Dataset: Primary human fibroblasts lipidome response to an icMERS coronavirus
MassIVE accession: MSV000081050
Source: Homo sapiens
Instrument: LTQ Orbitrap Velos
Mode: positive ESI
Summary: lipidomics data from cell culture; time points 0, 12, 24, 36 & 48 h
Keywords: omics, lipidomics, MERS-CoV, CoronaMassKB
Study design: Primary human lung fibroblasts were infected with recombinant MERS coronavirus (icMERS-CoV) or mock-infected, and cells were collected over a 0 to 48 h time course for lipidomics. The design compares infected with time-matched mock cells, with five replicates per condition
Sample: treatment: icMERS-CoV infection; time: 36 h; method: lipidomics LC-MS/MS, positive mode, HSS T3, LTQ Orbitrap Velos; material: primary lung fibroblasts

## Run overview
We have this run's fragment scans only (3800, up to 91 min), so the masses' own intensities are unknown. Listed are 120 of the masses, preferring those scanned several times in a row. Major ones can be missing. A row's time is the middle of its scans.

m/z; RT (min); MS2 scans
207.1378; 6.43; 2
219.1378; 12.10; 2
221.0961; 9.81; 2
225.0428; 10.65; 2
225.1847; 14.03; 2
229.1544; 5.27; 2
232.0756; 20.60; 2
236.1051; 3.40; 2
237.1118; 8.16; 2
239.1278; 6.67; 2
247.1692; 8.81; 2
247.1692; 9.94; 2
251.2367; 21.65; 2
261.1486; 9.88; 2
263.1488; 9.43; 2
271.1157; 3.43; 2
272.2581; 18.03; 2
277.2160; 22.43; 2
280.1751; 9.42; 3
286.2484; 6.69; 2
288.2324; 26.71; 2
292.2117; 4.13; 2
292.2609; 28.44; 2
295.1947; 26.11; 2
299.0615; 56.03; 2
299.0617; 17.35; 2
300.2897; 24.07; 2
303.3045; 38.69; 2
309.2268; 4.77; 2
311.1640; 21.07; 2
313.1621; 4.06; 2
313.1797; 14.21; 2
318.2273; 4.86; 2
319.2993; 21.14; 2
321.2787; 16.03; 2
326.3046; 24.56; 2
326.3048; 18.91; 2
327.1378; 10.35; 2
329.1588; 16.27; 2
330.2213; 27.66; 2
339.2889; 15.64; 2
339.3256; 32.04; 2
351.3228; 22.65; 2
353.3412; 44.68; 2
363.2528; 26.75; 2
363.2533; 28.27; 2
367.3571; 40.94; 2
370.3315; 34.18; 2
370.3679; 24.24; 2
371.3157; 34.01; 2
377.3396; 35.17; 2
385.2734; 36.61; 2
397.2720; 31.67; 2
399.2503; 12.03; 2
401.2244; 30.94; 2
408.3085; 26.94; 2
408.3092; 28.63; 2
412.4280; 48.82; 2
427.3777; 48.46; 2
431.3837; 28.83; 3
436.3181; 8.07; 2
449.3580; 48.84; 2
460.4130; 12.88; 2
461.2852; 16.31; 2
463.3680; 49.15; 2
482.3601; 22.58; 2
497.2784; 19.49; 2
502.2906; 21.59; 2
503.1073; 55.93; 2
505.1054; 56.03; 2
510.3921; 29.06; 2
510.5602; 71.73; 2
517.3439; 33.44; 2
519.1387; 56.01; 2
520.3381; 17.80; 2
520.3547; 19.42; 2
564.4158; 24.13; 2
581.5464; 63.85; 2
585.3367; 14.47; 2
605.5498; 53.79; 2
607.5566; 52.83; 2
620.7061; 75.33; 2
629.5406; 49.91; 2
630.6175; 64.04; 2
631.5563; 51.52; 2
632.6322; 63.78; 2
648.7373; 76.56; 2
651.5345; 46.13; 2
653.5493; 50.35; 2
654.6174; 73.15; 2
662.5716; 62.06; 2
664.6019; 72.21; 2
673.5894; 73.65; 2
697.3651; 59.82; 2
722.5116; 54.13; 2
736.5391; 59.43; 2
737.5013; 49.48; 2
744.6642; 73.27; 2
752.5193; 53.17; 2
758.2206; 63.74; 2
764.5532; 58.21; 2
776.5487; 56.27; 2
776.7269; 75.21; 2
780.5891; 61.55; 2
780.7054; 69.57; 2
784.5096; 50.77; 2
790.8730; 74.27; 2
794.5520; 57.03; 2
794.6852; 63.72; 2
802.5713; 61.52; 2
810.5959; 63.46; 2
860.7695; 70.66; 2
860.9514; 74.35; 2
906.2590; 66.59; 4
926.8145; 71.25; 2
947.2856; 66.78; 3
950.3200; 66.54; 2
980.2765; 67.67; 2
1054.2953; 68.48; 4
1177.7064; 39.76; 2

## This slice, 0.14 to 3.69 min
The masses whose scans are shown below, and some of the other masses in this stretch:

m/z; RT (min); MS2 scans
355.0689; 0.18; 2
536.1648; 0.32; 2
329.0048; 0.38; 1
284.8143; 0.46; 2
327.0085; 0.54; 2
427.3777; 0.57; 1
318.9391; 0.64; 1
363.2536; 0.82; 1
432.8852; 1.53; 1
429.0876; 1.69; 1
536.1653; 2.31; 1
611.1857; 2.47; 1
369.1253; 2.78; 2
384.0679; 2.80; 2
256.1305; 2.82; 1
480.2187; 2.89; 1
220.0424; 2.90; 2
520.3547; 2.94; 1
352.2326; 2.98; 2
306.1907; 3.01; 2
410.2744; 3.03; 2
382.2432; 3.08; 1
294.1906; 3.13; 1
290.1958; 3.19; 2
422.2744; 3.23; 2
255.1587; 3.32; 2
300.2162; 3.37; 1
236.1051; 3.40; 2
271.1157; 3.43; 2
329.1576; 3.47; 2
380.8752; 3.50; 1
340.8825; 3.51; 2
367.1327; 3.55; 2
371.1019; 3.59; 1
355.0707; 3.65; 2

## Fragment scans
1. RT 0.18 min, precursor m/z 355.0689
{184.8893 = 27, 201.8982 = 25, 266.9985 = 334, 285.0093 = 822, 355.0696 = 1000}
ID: Likely siloxane background ion.

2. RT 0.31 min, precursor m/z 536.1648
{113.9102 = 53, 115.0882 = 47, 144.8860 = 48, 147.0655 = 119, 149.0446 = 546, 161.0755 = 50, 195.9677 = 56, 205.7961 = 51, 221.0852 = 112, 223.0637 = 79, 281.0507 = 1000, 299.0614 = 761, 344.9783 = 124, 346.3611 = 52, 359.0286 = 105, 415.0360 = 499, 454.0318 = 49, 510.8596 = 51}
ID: Fragments with one fitting formula: 149.0446 C5H9O5+, 147.0655 C6H11O4+. No formula scored well. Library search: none.

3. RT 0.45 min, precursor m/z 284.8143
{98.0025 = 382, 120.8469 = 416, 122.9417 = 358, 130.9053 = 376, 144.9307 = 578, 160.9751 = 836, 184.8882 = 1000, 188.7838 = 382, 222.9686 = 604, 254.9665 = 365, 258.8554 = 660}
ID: Likely inorganic or metal-containing ion.

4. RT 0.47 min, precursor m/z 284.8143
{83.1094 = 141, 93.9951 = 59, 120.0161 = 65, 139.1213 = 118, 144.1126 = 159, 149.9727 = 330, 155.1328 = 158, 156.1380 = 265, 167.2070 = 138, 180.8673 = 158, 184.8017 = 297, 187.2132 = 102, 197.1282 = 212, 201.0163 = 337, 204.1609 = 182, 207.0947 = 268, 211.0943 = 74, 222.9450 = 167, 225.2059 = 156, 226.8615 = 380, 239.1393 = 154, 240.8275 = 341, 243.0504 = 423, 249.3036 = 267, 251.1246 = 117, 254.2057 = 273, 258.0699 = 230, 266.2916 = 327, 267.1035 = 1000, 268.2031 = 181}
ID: No formula scored well. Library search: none.

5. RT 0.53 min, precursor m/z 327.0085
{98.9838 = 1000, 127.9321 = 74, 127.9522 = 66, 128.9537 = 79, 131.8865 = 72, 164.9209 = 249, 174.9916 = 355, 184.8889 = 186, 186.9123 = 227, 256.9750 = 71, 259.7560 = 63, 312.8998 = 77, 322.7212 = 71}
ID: Ion formula probably C9H19Cl3O4P+.
Structure candidates for C9H18Cl3O4P [M+H]+, most likely first: Tris(1-chloro-2-propyl)phosphate, CC(CCl)OP(=O)(OC(C)CCl)OC(C)CCl: 0.20; none of these: 0.80

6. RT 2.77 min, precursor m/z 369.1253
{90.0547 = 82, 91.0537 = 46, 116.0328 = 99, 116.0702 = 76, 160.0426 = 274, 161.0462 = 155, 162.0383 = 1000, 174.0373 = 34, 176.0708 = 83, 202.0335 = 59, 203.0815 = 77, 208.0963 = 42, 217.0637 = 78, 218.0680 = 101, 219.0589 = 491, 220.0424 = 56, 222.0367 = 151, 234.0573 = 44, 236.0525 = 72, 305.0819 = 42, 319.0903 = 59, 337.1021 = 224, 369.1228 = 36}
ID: Fragments with one fitting formula: 116.0702 C5H10NO2+, 90.0547 C3H8NO2+. No formula scored well. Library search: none.

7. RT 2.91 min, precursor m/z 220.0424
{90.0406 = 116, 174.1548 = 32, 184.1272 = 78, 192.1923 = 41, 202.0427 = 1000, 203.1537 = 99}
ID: Ion formula probably C11H10NO2S+. A better scan would help confirm this. Some main peaks are unassigned, so the spectrum may be mixed.

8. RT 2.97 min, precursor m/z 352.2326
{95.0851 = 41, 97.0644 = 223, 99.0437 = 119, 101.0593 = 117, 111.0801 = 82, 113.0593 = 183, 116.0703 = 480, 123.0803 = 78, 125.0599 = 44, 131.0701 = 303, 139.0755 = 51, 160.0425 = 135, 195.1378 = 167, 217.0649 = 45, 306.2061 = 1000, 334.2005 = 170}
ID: Ion formula C16H34NO7+; adduct and structure open. A better scan would help confirm this.

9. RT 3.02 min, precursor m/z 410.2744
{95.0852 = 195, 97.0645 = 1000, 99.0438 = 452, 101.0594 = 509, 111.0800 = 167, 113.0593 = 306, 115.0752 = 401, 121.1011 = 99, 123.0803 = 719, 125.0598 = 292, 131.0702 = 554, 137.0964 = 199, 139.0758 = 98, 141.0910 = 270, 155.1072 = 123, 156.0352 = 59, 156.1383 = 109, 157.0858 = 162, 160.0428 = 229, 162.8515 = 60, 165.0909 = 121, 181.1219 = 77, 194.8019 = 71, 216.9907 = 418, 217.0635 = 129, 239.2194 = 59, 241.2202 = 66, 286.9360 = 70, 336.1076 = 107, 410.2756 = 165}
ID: C19H40NO8+; most likely C19H36O8 as [M+NH4]+. No structure assigned.
Peaks: 95.0852: C7H11+; 97.0645: C6H9O+; 99.0438: C5H7O2+; 101.0594: C5H9O2+; 111.0800: C7H11O+; 113.0593: C6H9O2+; 115.0752: C6H11O2+; 121.1011: C9H13+; 123.0803: C8H11O+; 125.0598: C7H9O2+; 131.0702: C6H11O3+; 137.0964: C9H13O+; 139.0758: C8H11O2+; 141.0910: C8H13O2+; 155.1072: C9H15O2+; 156.1383: C9H18NO+; 157.0858: C8H13O3+; 165.0909: C10H13O2+; 181.1219: C11H17O2+; 410.2756: C19H40NO8+ precursor

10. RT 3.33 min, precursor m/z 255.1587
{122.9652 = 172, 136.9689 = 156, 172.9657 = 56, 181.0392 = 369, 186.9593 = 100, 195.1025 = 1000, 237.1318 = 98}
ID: Ion formula C14H23O4+; adduct and structure open. A better scan would help confirm this.

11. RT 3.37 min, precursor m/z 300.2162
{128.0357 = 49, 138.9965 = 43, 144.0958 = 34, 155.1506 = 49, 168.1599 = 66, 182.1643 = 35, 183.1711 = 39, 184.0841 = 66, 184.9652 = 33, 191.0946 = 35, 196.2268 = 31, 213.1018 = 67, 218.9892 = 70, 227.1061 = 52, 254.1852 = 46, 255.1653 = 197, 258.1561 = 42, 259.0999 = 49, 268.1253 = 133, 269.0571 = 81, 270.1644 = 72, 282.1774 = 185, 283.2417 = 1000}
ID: Ion formula probably C16H30NO4+. A better scan would help confirm this. Some main peaks are unassigned, so the spectrum may be mixed.

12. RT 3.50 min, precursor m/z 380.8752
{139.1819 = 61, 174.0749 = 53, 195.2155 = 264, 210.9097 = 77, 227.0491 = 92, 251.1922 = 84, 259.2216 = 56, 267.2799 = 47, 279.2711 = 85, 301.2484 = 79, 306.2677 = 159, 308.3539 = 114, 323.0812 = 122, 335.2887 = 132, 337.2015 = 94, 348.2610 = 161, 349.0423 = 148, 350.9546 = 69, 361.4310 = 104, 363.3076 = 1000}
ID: Likely inorganic or metal-containing ion. A better scan would help confirm this.

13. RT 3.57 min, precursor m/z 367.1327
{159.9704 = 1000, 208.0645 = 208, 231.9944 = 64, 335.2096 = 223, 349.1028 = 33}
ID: [M+H]+ of C17H22N2O5S; best candidate, uncertain: COC(=O)C(NC(=O)Cc1ccccc1)C1NC(C(=O)O)C(C)(C)S1. A better scan would help confirm this.
Peaks: 159.9704: C4H2NO4S+; 208.0645: C7H14NO4S+ (loss of C10H9NO)
Structure candidates for C17H22N2O5S [M+H]+, most likely first: COC(=O)C(NC(=O)Cc1ccccc1)C1NC(C(=O)O)C(C)(C)S1: 0.66; none of these: 0.34

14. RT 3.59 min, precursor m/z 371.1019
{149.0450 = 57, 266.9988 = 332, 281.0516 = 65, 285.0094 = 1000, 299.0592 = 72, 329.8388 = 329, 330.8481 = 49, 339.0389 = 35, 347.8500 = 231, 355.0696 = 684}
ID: Likely siloxane background ion.

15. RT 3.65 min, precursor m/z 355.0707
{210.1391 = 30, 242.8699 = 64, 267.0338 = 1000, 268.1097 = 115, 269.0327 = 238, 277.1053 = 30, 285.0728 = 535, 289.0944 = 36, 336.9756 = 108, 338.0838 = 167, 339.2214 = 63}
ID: Likely siloxane background ion. A better scan would help confirm this.

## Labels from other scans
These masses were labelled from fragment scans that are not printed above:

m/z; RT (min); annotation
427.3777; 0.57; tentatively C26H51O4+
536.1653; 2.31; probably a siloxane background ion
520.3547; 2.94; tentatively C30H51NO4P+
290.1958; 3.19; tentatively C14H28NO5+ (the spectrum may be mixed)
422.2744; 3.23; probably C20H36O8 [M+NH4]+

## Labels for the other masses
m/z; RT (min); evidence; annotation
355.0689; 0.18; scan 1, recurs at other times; probably a siloxane background ion (perhaps background, or a peak's tail)
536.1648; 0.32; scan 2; unknown
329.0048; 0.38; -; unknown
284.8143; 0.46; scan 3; probably an inorganic or metal-containing ion
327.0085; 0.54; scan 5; tentatively C9H19Cl3O4P+
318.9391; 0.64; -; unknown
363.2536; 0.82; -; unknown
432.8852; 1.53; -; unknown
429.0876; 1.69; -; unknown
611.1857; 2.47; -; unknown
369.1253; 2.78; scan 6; unknown
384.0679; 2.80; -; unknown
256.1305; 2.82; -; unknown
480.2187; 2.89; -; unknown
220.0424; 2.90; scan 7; tentatively C11H10NO2S+ (the spectrum may be mixed)
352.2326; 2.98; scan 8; probably C16H34NO7+
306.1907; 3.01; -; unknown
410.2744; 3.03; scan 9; probably C19H36O8 [M+NH4]+
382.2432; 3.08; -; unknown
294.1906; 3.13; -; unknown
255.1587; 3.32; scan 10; probably C14H23O4+
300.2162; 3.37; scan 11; tentatively C16H30NO4+ (the spectrum may be mixed)
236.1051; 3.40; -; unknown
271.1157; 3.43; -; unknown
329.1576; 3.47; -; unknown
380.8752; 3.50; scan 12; probably an inorganic or metal-containing ion
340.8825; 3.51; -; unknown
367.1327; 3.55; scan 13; tentatively COC(=O)C(NC(=O)Cc1ccccc1)C1NC(C(=O)O)C(C)(C)S1, C17H22N2O5S [M+H]+
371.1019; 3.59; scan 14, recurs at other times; probably a siloxane background ion (perhaps background, or a peak's tail)
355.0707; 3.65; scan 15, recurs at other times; probably a siloxane background ion (perhaps background, or a peak's tail)